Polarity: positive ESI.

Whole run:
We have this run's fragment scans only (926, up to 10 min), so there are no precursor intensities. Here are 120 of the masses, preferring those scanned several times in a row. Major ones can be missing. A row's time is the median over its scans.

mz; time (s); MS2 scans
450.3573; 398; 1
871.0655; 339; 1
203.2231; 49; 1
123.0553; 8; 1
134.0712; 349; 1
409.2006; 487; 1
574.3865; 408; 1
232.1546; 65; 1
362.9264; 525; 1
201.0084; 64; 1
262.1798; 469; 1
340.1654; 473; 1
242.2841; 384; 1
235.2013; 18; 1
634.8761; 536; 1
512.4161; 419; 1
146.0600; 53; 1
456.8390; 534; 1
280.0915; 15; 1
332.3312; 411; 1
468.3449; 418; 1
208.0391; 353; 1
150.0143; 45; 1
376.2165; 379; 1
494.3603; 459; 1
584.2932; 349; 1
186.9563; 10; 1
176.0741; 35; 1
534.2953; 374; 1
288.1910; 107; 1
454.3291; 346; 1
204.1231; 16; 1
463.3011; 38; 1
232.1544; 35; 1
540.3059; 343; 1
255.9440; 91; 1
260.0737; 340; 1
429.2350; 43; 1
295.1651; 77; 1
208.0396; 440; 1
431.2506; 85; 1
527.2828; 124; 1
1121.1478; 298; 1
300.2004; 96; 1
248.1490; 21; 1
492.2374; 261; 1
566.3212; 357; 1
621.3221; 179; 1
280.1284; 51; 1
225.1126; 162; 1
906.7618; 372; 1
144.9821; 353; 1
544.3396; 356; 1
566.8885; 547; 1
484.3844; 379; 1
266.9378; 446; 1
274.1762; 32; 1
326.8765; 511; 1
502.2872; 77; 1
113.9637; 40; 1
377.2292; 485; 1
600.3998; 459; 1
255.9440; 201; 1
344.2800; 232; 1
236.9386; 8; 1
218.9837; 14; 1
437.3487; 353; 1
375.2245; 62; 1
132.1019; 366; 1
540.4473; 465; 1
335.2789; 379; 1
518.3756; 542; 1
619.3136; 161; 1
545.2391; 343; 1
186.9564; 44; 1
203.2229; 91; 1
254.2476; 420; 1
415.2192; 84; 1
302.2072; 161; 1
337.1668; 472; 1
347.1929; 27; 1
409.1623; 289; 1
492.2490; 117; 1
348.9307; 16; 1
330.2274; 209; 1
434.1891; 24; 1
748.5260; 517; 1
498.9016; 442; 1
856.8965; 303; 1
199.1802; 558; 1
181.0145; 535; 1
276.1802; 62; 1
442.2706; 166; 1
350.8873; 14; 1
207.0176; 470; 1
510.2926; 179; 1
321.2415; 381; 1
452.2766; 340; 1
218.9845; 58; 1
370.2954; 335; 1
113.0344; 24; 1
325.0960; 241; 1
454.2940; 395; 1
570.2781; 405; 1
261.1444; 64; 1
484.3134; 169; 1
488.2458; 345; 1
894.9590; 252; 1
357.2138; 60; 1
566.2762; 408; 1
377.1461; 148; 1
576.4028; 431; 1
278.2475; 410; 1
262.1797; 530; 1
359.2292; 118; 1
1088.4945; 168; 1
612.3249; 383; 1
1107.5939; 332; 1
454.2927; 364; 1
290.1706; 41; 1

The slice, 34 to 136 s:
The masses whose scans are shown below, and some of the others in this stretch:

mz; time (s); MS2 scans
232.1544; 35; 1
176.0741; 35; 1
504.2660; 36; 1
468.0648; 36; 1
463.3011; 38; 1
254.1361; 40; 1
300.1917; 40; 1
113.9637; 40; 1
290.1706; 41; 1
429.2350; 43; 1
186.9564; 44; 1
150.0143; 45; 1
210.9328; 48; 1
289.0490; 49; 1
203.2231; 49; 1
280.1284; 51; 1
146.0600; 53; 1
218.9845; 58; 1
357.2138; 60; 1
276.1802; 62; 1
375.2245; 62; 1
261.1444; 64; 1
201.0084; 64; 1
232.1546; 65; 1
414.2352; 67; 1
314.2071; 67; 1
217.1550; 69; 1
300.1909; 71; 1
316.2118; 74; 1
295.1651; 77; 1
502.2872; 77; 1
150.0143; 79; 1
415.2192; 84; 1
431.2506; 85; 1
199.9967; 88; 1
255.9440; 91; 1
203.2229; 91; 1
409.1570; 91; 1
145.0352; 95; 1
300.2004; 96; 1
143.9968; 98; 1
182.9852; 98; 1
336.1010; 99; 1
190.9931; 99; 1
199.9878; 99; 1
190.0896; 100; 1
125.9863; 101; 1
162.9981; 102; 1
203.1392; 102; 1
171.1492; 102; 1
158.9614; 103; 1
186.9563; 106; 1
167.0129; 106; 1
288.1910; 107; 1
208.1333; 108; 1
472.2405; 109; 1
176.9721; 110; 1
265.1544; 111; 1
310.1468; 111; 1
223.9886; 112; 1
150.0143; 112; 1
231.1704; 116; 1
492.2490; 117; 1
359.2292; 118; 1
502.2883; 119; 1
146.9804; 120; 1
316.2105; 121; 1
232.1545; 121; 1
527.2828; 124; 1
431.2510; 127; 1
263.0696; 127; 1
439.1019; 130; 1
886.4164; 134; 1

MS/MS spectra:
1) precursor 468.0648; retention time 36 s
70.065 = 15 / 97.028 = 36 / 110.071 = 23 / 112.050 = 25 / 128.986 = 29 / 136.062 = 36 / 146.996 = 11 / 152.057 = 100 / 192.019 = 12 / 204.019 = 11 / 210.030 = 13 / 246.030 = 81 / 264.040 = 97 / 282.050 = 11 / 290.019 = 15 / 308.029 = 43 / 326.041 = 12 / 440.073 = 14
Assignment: Low-mass fragments fit 136.062 C5H6N5+, 112.050 C4H6N3O+, 110.071 C5H8N3+, 97.028 C5H5O2+, 70.065 C4H8N+.

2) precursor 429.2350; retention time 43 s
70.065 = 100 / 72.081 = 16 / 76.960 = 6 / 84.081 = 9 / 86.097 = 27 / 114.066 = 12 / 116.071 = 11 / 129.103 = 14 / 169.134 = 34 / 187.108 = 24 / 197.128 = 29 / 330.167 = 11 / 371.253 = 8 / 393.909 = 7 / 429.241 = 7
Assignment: Likely formula C19H32N4O7 ([M+H]+, ion C19H33N4O7+). Confidence 0.90.
Peak assignments: m/z 70.065 C4H8N+; m/z 72.081 C4H10N+; m/z 84.081 C5H10N+; m/z 86.097 C5H12N+; m/z 114.066 C4H8N3O+; m/z 116.071 C5H10NO2+; m/z 129.103 C6H13N2O+; m/z 169.134 C9H17N2O+; m/z 187.108 C8H15N2O3+; m/z 197.128 C10H17N2O2+

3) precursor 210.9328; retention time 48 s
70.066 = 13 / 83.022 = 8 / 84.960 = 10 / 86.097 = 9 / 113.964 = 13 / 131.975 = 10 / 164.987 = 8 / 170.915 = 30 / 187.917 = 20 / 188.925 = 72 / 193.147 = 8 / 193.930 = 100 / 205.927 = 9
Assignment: Reads as inorganic or metal-containing ion. Confidence 0.80.

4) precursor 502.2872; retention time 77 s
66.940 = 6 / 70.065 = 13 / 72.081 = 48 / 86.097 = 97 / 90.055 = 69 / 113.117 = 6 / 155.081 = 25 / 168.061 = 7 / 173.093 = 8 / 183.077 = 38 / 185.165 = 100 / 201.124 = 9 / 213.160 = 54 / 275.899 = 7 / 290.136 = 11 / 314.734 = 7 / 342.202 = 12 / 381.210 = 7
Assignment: Likely formula C22H39N5O8 ([M+H]+, ion C22H40N5O8+). Confidence 0.89. Class: Polypeptides.
Peak assignments: m/z 70.065 C4H8N+; m/z 72.081 C4H10N+; m/z 86.097 C5H12N+; m/z 90.055 C3H8NO2+; m/z 155.081 C7H11N2O2+; m/z 168.061 C3H10N3O5+; m/z 173.093 C7H13N2O3+; m/z 183.077 C8H11N2O3+; m/z 185.165 C10H21N2O+; m/z 201.124 C9H17N2O3+; m/z 213.160 C11H21N2O2+; m/z 290.136 C11H20N3O6+; m/z 342.202 C16H28N3O5+

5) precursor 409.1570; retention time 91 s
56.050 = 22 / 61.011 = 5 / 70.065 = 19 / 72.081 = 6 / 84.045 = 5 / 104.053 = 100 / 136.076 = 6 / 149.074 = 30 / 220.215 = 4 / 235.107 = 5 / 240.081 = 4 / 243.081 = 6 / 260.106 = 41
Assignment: Tentatively Met-Gln-Met, CSCCC(N)C(=O)NC(CCC(N)=O)C(=O)NC(CCSC)C(=O)O or a related isomer (C15H28N4O5S2, [M+H]+). Confidence 0.52. Class: Polypeptides.
Peak assignments: m/z 56.050 C3H6N+; m/z 61.011 C2H5S+; m/z 70.065 C4H8N+; m/z 72.081 C4H10N+; m/z 84.045 C4H6NO+; m/z 104.053 C4H10NS+; m/z 136.076 C8H10NO+; m/z 149.074 C5H13N2OS+; m/z 235.107 C12H15N2O3+; m/z 243.081 C10H15N2O3S+; m/z 260.106 C10H18N3O3S+

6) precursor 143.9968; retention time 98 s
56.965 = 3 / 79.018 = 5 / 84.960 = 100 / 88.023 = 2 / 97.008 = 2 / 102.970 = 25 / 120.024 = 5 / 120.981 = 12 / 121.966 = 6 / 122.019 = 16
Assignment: Reads as inorganic or metal-containing ion. Confidence 0.80.

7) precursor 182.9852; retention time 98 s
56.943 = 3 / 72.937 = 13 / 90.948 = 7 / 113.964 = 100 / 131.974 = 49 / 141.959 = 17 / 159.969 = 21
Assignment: Reads as inorganic or metal-containing ion. Confidence 0.80.

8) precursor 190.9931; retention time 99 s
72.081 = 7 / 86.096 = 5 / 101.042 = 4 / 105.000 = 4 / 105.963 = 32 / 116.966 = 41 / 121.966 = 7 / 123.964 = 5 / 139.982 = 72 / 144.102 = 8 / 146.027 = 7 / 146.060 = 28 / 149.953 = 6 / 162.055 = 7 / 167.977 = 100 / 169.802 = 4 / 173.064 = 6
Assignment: Reads as inorganic or metal-containing ion. Confidence 0.80.

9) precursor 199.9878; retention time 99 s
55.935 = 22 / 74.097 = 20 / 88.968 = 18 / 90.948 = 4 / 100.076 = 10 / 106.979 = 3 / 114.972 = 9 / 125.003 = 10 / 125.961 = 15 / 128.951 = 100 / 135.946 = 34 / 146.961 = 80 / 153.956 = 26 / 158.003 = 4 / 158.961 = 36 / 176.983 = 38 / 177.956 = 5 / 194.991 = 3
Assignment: Reads as inorganic or metal-containing ion. Confidence 0.80.

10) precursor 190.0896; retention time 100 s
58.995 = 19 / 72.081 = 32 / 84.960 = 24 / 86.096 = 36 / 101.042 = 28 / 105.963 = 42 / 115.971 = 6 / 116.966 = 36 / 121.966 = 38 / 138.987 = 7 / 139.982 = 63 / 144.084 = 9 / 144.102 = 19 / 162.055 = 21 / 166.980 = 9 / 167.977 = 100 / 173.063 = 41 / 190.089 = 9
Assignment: Composition C8H16NO2S+; not identified further. This scan alone may not settle the call. Much of the strong signal is not assigned to this ion.

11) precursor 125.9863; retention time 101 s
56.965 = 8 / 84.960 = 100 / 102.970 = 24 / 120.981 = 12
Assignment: Probably not a sample metabolite as such: calcium adduct ion, CaC3H4NO2+. Confidence 0.65.

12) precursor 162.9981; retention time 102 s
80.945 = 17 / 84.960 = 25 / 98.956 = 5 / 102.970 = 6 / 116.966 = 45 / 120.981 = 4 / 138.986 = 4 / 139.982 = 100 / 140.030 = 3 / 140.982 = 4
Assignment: Reads as inorganic or metal-containing ion. This scan alone may not settle the call. Confidence 0.78.

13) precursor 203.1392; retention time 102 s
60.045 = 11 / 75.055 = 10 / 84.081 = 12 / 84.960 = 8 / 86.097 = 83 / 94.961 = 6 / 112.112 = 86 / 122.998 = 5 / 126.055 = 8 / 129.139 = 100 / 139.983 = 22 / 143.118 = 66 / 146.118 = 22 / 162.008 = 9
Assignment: Likely formula C9H18N2O3 ([M+H]+, ion C9H19N2O3+). Confidence 0.83.
Peak assignments: m/z 60.045 C2H6NO+; m/z 75.055 C2H7N2O+; m/z 84.081 C5H10N+; m/z 86.097 C5H12N+; m/z 112.112 C7H14N+ (loss of C2H5NO3); m/z 126.055 C6H8NO2+; m/z 129.139 C7H17N2+ (loss of C2H2O3); m/z 143.118 C7H15N2O+ (loss of C2H4O2); m/z 146.118 C7H16NO2+ (loss of C2H3NO)
Structure candidates for C9H18N2O3 [M+H]+, most likely first: methyl (2S,3S)-2-[(2-aminoacetyl)amino]-3-methylpentanoate, CCC(C)C(NC(=O)CN)C(=O)OC, p=11%; none of these, p=89%

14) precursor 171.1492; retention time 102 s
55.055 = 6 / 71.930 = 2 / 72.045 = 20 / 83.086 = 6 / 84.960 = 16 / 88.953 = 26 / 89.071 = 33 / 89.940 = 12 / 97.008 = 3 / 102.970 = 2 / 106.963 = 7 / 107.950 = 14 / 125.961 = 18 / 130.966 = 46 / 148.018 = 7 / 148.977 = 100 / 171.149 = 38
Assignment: Tentative composition C9H19N2O+. Much of the strong signal is not assigned to this ion.

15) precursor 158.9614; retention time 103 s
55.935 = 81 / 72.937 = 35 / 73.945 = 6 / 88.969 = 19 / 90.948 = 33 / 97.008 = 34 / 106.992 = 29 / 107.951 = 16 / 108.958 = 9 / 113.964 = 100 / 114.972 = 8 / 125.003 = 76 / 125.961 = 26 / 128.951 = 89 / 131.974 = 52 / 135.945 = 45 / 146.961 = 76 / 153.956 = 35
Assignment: Reads as salt cluster ion. Confidence 0.80.

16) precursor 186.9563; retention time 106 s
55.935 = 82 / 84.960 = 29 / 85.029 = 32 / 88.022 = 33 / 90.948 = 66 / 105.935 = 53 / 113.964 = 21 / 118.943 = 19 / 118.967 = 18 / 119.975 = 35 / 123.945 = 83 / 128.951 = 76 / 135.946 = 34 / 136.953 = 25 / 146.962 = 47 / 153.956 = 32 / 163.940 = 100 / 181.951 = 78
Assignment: Reads as inorganic or metal-containing ion. Confidence 0.80.

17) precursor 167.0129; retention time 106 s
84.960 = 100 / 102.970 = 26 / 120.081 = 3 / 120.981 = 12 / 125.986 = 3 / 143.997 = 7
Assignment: Reads as inorganic or metal-containing ion. Confidence 0.80.

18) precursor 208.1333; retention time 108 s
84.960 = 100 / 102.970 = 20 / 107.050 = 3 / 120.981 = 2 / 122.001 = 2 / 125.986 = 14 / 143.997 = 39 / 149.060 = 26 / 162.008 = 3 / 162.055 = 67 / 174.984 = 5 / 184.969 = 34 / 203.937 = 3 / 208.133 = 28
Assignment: Tentative composition C12H18NO2+. Much of the strong signal is not assigned to this ion.

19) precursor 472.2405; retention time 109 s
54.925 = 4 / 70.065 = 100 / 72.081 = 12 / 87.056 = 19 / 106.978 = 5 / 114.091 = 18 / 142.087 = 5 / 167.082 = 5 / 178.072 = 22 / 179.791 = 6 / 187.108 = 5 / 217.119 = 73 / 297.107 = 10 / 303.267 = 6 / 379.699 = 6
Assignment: Likely formula C20H33N5O8 ([M+H]+, ion C20H34N5O8+). This scan alone may not settle the call. Confidence 0.72.
Peak assignments: m/z 70.065 C4H8N+; m/z 72.081 C4H10N+; m/z 87.056 C3H7N2O+; m/z 114.091 C6H12NO+; m/z 142.087 C7H12NO2+; m/z 167.082 C8H11N2O2+; m/z 187.108 C8H15N2O3+; m/z 217.119 C9H17N2O4+; m/z 297.107 C11H15N5O5+•

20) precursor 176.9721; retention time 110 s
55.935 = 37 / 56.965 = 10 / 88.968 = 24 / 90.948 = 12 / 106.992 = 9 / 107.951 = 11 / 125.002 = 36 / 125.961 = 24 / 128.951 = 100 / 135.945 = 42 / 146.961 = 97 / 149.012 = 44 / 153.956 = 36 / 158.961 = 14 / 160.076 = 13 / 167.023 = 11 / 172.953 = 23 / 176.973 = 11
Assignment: Reads as inorganic or metal-containing ion. Confidence 0.80.

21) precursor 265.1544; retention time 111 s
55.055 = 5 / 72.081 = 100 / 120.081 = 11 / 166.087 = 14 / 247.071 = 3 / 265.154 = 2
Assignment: [M+H]+ of C14H20N2O3; probably Valylphenylalanine, CC(C)C(N)C(=O)NC(Cc1ccccc1)C(=O)O or a near isomer. Confidence 0.77. Class: Carboxylic acids and derivatives.
Peak assignments: m/z 55.055 C4H7+; m/z 72.081 C4H10N+; m/z 120.081 C8H10N+; m/z 166.087 C9H12NO2+ (loss of C5H9NO); m/z 265.154 precursor

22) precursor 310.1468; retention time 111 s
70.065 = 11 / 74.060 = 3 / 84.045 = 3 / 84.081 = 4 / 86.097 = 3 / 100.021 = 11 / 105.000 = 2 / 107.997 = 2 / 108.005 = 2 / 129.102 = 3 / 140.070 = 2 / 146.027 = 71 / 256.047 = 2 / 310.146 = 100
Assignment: Likely formula C16H23NO3S ([M+H]+, ion C16H24NO3S+). This scan alone may not settle the call. Confidence 0.76.
Peak assignments: m/z 70.065 C4H8N+; m/z 74.060 C3H8NO+; m/z 84.081 C5H10N+; m/z 86.097 C5H12N+; m/z 100.021 C4H6NS+; m/z 146.027 C5H8NO2S+; m/z 310.146 precursor

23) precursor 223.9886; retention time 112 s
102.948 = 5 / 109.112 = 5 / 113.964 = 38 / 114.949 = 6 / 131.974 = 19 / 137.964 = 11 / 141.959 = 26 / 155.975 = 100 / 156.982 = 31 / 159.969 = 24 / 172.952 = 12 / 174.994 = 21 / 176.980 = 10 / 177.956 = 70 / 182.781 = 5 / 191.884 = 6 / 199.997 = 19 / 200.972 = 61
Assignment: Reads as inorganic or metal-containing ion. Confidence 0.80.

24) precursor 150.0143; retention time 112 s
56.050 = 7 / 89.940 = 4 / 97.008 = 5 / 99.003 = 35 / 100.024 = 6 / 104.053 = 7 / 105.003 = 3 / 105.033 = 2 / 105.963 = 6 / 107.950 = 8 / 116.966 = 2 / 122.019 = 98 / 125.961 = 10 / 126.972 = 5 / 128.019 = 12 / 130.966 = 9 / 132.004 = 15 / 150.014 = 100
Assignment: Mass differences fit H2O to 132.004, CO to 122.019.

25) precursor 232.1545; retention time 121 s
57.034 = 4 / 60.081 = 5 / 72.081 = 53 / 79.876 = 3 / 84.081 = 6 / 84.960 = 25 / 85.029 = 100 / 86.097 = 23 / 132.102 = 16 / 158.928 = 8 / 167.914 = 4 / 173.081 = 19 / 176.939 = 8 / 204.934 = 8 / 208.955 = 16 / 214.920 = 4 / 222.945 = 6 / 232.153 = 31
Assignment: Fragments are those of a acylcarnitine. Mass fits CAR 4:0, C11H21NO4, as [M+H]+.
Peak assignments: m/z 60.081 C3H10N+; m/z 72.081 C4H10N+; m/z 84.081 C5H10N+; m/z 85.029 C4H5O2+; m/z 86.097 C5H12N+; m/z 132.102 C6H14NO2+; m/z 173.081 C8H13O4+ (loss of C3H9N); m/z 232.153 precursor

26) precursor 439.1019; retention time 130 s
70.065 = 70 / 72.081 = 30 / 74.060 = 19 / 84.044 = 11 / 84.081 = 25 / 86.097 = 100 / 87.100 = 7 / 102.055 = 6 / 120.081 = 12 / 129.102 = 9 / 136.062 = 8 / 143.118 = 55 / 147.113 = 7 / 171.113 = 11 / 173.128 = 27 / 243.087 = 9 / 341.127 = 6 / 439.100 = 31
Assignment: Tentative composition C17H20N4O8P+. This scan alone may not settle the call. Confidence 0.70.
Peak assignments: m/z 70.065 C4H8N+; m/z 72.081 C4H10N+; m/z 74.060 C3H8NO+; m/z 84.044 C4H6NO+; m/z 84.081 C5H10N+; m/z 86.097 C5H12N+; m/z 102.055 C4H8NO2+; m/z 120.081 C8H10N+; m/z 129.102 C6H13N2O+; m/z 143.118 C7H15N2O+; m/z 171.113 C8H15N2O2+; m/z 439.100 precursor
Structure candidates for C17H19N4O8P [M+H]+, most likely first: Cc1cc2nc3c(O)nc(=O)nc-3n(CC(O)C(O)C3COP(=O)(O)O3)c2cc1C, p=17%; none of these, p=83%

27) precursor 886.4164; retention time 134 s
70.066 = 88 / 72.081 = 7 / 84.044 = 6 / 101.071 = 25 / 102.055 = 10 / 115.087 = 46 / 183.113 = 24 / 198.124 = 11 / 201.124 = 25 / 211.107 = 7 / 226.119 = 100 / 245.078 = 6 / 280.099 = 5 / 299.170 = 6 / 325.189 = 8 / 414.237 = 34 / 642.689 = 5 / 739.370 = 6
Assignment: Low-mass fragments fit 115.087 C5H11N2O+, 102.055 C4H8NO2+, 101.071 C4H9N2O+, 84.044 C4H6NO+, 72.081 C4H10N+, 70.066 C4H8N+.

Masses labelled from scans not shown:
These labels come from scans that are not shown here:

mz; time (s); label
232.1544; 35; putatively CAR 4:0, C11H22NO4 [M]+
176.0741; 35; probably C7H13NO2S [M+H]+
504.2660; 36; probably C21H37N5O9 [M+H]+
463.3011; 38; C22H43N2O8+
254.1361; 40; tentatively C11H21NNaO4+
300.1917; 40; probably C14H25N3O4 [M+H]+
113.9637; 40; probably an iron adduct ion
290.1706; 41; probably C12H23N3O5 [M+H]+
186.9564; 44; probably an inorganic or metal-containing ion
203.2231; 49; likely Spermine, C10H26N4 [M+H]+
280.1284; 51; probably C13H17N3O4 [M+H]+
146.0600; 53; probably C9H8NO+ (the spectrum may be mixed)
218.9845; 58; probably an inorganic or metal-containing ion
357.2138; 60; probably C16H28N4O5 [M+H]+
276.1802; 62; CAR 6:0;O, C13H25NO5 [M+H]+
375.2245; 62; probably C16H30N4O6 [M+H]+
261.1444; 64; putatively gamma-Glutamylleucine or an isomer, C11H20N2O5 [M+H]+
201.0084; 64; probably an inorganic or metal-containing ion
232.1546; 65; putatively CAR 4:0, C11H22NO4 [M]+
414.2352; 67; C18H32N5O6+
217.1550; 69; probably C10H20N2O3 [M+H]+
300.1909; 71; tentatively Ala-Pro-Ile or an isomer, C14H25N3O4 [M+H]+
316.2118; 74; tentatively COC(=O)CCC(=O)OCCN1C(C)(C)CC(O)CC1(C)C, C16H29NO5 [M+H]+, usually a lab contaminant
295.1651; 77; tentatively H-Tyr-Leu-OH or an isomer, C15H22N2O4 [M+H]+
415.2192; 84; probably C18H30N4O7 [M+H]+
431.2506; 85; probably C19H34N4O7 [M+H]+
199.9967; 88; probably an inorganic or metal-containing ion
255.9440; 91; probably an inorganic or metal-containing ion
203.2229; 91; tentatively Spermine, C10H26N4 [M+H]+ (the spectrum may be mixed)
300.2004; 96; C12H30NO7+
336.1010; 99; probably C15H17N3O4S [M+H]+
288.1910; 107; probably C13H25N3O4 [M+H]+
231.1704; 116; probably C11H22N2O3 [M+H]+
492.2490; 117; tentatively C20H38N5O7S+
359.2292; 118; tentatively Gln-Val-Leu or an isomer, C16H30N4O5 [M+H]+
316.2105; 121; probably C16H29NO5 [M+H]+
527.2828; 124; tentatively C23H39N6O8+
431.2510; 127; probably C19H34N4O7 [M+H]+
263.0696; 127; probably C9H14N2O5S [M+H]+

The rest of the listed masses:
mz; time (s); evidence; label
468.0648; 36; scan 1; unknown
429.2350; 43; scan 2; probably C19H32N4O7 [M+H]+
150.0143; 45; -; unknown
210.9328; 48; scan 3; probably an inorganic or metal-containing ion
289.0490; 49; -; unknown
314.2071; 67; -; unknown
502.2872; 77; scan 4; probably C22H39N5O8 [M+H]+
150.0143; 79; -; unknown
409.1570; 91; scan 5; tentatively Met-Gln-Met or an isomer, C15H28N4O5S2 [M+H]+
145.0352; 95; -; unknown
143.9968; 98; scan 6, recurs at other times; probably an inorganic or metal-containing ion (perhaps background, or a peak's tail)
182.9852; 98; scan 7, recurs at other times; probably an inorganic or metal-containing ion (perhaps background, or a peak's tail)
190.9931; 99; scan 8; probably an inorganic or metal-containing ion
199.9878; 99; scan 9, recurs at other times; probably an inorganic or metal-containing ion (perhaps background, or a peak's tail)
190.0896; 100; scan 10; probably C8H16NO2S+ (the spectrum may be mixed)
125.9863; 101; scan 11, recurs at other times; probably a calcium adduct ion (perhaps background, or a peak's tail)
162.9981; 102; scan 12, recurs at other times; probably an inorganic or metal-containing ion (perhaps background, or a peak's tail)
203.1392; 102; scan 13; probably C9H18N2O3 [M+H]+
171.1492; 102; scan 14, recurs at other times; tentatively C9H19N2O+ (the spectrum may be mixed) (perhaps background, or a peak's tail)
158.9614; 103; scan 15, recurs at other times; probably a salt cluster ion (perhaps background, or a peak's tail)
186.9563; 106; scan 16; probably an inorganic or metal-containing ion
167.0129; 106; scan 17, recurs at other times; probably an inorganic or metal-containing ion (perhaps background, or a peak's tail)
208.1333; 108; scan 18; tentatively C12H18NO2+ (the spectrum may be mixed)
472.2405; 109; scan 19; probably C20H33N5O8 [M+H]+
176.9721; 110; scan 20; probably an inorganic or metal-containing ion
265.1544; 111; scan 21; likely Valylphenylalanine or an isomer, C14H20N2O3 [M+H]+
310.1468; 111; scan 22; probably C16H23NO3S [M+H]+
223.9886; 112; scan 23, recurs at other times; probably an inorganic or metal-containing ion (perhaps background, or a peak's tail)
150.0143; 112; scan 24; unknown
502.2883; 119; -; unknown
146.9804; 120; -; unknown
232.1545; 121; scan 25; CAR 4:0, C11H21NO4 [M+H]+
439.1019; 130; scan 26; tentatively C17H20N4O8P+
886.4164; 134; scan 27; unknown